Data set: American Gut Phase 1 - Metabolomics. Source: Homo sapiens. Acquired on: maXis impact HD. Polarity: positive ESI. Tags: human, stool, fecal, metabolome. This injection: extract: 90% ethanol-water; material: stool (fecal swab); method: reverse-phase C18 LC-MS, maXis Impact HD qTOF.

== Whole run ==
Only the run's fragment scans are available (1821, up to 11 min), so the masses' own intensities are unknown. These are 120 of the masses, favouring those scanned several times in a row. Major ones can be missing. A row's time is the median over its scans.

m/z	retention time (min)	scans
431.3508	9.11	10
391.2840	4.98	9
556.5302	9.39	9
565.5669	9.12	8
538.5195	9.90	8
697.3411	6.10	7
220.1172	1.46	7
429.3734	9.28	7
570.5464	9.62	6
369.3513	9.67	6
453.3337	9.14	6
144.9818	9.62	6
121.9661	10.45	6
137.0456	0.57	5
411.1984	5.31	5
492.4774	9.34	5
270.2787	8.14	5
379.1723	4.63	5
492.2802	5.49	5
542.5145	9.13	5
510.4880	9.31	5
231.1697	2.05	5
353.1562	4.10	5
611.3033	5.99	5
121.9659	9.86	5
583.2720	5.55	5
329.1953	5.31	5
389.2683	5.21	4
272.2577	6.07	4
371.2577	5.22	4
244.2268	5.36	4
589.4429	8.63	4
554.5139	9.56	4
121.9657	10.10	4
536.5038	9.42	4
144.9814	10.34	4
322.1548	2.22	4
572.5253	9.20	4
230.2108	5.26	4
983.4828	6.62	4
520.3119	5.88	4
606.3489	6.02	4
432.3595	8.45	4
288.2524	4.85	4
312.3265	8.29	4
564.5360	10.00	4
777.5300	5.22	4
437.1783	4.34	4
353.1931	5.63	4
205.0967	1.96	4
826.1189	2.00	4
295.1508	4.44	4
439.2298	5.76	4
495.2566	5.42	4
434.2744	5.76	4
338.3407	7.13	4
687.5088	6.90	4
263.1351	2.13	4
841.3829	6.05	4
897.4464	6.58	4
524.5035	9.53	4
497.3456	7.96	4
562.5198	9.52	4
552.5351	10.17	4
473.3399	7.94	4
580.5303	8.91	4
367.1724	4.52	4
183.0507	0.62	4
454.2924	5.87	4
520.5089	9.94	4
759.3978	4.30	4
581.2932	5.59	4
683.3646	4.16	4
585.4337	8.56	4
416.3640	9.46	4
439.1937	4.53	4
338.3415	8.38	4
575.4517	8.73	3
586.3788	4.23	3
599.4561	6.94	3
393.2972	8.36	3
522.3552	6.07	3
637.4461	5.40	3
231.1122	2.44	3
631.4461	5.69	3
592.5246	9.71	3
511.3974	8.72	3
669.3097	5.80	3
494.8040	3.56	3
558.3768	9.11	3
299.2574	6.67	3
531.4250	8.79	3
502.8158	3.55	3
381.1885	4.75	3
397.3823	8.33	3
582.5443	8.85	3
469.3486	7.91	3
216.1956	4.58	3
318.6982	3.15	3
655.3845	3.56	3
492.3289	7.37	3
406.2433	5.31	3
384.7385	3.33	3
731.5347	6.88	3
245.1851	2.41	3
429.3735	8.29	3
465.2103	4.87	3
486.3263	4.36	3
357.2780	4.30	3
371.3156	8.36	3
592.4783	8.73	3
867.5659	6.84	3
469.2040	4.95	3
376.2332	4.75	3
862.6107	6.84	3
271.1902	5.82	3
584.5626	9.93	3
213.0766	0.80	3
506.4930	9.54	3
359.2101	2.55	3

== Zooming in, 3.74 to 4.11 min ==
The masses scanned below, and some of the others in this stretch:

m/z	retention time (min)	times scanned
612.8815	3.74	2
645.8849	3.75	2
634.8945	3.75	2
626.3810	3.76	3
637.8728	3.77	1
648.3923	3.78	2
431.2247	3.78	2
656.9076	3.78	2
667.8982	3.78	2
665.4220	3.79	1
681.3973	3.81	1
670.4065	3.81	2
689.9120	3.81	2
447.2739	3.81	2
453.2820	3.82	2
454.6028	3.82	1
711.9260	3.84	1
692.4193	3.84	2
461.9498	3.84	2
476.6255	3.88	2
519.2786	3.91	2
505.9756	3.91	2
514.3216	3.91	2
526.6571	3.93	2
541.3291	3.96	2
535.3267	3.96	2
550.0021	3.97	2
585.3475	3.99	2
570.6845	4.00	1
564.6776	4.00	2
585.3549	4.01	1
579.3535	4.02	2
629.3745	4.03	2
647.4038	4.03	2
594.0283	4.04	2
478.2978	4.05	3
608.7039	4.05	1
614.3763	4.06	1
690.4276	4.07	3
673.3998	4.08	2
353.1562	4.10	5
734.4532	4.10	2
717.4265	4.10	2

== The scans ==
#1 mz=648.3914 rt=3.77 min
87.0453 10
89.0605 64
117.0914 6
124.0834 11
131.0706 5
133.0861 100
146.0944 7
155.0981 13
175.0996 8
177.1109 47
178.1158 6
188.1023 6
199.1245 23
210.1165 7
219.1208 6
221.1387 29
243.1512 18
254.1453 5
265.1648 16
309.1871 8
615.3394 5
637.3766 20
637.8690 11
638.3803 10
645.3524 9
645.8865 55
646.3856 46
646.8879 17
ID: Ion formula probably C32H58NO12+. A better scan would help confirm this.
Assigned peaks:
- m/z 89.0605 C4H9O2+
- m/z 117.0914 C6H13O2+
- m/z 131.0706 C6H11O3+
- m/z 177.1109 C8H17O4+
- m/z 221.1387 C10H21O5+
- m/z 265.1648 C12H25O6+

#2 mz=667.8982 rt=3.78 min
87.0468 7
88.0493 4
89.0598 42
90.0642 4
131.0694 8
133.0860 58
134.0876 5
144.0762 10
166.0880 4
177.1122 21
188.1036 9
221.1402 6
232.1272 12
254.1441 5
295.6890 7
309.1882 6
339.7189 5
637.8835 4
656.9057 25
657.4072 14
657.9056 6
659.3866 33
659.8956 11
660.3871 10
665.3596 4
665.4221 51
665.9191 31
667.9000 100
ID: Fragments with one fitting formula: 144.0762 C5H10N3O2+, 89.0598 C4H9O2+. Possible markers: 89.0598 (polyethylene glycol unit).

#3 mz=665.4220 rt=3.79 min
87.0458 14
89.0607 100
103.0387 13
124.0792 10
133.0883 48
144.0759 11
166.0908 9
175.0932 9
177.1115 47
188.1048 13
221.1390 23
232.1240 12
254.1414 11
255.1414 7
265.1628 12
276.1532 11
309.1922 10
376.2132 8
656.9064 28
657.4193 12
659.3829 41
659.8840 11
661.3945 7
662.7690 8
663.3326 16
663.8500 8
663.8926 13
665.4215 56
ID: Ion formula probably C32H66KO11+. A better scan would help confirm this.

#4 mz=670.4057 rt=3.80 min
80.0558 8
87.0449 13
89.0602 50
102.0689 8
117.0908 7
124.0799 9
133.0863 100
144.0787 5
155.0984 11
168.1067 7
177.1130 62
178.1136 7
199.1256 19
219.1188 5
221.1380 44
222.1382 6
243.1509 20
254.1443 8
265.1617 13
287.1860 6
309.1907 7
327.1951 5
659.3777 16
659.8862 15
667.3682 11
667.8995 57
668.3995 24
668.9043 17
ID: Fragments with one fitting formula: 89.0602 C4H9O2+, 87.0449 C4H7O2+. Possible markers: 89.0602 (polyethylene glycol unit).

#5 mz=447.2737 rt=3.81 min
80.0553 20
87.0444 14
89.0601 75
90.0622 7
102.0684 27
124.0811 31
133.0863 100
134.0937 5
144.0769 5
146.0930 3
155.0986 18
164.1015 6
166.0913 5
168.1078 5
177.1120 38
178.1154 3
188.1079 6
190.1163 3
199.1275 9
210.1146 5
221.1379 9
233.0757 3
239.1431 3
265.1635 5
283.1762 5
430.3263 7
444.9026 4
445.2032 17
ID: Ion formula probably C26H39O6+. This ion alone may not settle the call.
Assigned peaks:
- m/z 87.0444 C4H7O2+
- m/z 265.1635 C12H25O6+ (loss of C14H14)

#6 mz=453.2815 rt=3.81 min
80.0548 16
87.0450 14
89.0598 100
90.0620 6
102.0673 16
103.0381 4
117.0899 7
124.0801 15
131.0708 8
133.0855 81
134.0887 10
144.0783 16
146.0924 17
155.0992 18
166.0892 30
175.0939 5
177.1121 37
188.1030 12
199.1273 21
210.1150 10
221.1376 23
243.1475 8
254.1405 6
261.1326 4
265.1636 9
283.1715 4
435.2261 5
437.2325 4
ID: Fragments with one fitting formula: 131.0708 C6H11O3+, 89.0598 C4H9O2+, 87.0450 C4H7O2+. Possible markers: 89.0598 (polyethylene glycol unit).

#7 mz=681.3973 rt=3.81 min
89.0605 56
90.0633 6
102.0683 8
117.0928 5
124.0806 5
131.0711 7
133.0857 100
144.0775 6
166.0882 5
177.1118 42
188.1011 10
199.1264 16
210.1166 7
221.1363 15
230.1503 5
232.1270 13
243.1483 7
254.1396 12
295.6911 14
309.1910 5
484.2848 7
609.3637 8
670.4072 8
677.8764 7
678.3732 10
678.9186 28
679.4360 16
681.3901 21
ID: Fragments with one fitting formula: 131.0711 C6H11O3+, 89.0605 C4H9O2+. Possible markers: 89.0605 (polyethylene glycol unit).

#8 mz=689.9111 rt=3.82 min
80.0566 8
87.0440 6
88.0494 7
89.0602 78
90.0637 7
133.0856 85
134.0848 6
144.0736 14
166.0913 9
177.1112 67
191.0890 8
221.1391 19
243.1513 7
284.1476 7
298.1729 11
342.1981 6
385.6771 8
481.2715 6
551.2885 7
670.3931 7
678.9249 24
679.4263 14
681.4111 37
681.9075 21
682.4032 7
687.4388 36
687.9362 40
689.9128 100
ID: Fragments with one fitting formula: 89.0602 C4H9O2+, 87.0440 C4H7O2+. Possible markers: 89.0602 (polyethylene glycol unit).

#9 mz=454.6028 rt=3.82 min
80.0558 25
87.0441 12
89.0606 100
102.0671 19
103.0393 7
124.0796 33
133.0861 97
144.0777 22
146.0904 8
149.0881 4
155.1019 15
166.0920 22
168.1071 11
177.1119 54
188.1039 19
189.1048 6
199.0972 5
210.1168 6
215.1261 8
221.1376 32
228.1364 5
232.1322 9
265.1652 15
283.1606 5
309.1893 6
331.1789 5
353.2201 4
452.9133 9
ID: Fragments with one fitting formula: 103.0393 C4H7O3+, 89.0606 C4H9O2+, 87.0441 C4H7O2+. Possible markers: 89.0606 (polyethylene glycol unit).

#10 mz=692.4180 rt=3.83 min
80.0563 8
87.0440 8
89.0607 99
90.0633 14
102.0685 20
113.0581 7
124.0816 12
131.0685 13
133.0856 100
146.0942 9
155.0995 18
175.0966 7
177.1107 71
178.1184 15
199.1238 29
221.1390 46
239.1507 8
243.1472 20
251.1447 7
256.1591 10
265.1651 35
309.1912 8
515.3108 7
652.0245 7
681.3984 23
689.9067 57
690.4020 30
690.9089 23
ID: Ion formula probably C34H62NO13+. A better scan would help confirm this.

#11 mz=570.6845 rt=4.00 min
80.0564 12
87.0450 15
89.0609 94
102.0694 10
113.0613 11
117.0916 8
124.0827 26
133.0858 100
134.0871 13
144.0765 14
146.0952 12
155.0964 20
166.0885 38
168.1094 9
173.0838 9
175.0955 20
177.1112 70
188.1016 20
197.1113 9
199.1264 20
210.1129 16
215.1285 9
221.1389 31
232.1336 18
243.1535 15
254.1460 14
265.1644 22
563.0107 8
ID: Fragments with one fitting formula: 117.0916 C6H13O2+.

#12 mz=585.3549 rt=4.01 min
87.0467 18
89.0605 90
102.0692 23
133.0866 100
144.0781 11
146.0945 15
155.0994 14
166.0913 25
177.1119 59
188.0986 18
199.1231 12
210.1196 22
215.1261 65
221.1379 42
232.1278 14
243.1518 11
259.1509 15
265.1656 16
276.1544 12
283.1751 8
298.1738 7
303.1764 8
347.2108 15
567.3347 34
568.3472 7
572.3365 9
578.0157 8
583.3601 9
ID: Fragments with one fitting formula: 89.0605 C4H9O2+. Possible markers: 89.0605 (polyethylene glycol unit).

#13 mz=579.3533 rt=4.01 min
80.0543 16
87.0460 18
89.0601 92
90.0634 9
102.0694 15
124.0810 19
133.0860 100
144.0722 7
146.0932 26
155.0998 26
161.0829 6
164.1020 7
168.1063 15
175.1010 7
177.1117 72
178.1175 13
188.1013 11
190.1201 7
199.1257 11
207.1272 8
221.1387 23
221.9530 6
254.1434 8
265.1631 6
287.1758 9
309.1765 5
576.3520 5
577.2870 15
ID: Ion formula probably C32H51O9+. A better scan would help confirm this.
Assigned peaks:
- m/z 265.1631 C12H25O6+

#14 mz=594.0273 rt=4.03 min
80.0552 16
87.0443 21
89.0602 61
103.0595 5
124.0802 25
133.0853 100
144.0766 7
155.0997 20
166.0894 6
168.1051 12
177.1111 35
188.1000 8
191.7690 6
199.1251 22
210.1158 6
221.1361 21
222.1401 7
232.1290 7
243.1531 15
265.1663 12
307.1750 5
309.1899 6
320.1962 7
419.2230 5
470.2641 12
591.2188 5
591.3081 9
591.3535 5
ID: Fragments with one fitting formula: 89.0602 C4H9O2+, 87.0443 C4H7O2+. Possible markers: 89.0602 (polyethylene glycol unit).

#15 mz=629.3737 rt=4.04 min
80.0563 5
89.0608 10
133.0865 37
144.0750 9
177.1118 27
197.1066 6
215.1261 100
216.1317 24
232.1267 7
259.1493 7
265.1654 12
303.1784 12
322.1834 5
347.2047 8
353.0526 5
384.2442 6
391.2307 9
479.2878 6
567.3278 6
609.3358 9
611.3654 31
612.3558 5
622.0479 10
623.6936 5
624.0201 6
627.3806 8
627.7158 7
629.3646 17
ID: Ion formula probably C29H57O14+. A better scan would help confirm this.

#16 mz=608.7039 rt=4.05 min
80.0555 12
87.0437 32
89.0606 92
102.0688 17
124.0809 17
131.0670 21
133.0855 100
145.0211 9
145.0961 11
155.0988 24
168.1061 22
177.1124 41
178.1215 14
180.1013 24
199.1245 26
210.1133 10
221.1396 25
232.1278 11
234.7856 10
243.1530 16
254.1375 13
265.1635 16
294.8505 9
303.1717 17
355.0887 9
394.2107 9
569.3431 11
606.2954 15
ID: Fragments with one fitting formula: 145.0961 C6H13N2O2+, 89.0606 C4H9O2+, 87.0437 C4H7O2+. Possible markers: 89.0606 (polyethylene glycol unit).

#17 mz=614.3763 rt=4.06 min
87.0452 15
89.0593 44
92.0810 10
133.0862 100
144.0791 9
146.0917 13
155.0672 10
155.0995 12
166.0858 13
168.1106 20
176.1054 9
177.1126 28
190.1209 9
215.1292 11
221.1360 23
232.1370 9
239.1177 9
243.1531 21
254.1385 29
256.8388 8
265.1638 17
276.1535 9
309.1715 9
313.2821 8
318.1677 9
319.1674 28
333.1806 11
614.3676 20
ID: Fragments with one fitting formula: 146.0917 C5H12N3O2+, 89.0593 C4H9O2+. Possible markers: 89.0593 (polyethylene glycol unit).

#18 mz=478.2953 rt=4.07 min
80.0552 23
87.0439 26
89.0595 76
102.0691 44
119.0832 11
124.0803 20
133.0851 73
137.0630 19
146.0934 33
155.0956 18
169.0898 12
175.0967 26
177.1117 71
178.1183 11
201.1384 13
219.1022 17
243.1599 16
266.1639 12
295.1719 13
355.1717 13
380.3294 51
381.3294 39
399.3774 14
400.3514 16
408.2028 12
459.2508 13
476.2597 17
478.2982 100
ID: Ion formula probably C27H44NO4S+. A better scan would help confirm this.
Assigned peaks:
- m/z 87.0439 C4H7O2+
- m/z 137.0630 C5H13O2S+
- m/z 175.0967 C8H15O4+
- m/z 219.1022 C13H15O3+
- m/z 243.1599 C13H23O4+
- m/z 295.1719 C17H27O2S+ (loss of C10H17NO2)
- m/z 380.3294 C27H42N+ (loss of H2O4S)
- m/z 478.2982 C27H44NO4S+ (precursor)

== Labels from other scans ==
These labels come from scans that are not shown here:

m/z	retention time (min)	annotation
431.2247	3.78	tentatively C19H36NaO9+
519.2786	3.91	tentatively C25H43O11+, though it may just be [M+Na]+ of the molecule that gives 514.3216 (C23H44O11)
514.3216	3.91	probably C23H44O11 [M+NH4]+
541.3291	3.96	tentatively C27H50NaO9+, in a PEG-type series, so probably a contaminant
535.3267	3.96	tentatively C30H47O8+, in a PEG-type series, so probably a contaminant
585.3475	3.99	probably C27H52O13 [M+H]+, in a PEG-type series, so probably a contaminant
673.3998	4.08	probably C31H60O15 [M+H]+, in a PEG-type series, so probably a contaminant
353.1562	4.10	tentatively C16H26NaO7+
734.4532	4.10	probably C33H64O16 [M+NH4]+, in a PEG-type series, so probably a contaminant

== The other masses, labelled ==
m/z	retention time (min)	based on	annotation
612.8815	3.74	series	likely an ethoxylated polymer, in a series 44.026 Da apart in neutral mass
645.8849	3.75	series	likely an ethoxylated polymer, in a series 44.026 Da apart in neutral mass
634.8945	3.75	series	likely an ethoxylated polymer, in a series 44.026 Da apart in neutral mass
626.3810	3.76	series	likely an ethoxylated polymer, in a series 44.026 Da apart in neutral mass
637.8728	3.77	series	likely an ethoxylated polymer, in a series 44.026 Da apart in neutral mass
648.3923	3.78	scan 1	tentatively C32H58NO12+, in a PEG-type series, so probably a contaminant
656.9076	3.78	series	likely an ethoxylated polymer, in a series 44.026 Da apart in neutral mass
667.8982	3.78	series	likely an ethoxylated polymer, in a series 44.026 Da apart in neutral mass
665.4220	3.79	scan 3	tentatively C32H66KO11+
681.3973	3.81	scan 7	no label
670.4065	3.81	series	likely an ethoxylated polymer, in a series 44.026 Da apart in neutral mass
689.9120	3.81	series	likely an ethoxylated polymer, in a series 44.026 Da apart in neutral mass
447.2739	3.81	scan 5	tentatively C26H39O6+, in a PEG-type series, so probably a contaminant
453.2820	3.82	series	likely an ethoxylated polymer, in a series 44.026 Da apart in neutral mass
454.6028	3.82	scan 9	no label
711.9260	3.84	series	likely an ethoxylated polymer, in a series 44.026 Da apart in neutral mass
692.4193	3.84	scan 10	tentatively C34H62NO13+, in a PEG-type series, so probably a contaminant
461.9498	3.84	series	likely an ethoxylated polymer, in a series 44.026 Da apart in neutral mass
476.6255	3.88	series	likely an ethoxylated polymer, in a series 44.026 Da apart in neutral mass
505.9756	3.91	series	likely an ethoxylated polymer, in a series 44.026 Da apart in neutral mass
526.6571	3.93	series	likely an ethoxylated polymer, in a series 44.026 Da apart in neutral mass
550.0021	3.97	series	likely an ethoxylated polymer, in a series 44.026 Da apart in neutral mass
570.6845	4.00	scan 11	no label
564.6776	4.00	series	likely an ethoxylated polymer, in a series 44.026 Da apart in neutral mass
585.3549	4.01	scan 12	no label
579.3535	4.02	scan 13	tentatively C32H51O9+, in a PEG-type series, so probably a contaminant
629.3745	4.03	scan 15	tentatively C29H57O14+, in a PEG-type series, so probably a contaminant
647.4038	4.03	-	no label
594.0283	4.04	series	likely an ethoxylated polymer, in a series 44.026 Da apart in neutral mass
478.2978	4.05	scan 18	tentatively C27H44NO4S+
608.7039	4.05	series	likely an ethoxylated polymer, in a series 44.026 Da apart in neutral mass
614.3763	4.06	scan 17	no label
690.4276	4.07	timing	probably [M+NH4]+ of the molecule that gives 673.3998 (C31H60O15), in a PEG-type series, so probably a contaminant
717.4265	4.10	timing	probably [M+H]+ of the molecule that gives 734.4532 (C33H64O16), in a PEG-type series, so probably a contaminant

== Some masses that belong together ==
- At 4.08 min, 2 masses probably come from one molecule, C31H60O15, in a PEG-type series, so probably a contaminant: 673.3998 [M+H]+ and 690.4276 [M+NH4]+.
- At 4.10 min, 2 masses probably come from one molecule, C33H64O16, in a PEG-type series, so probably a contaminant: 734.4532 [M+NH4]+ and 717.4265 [M+H]+.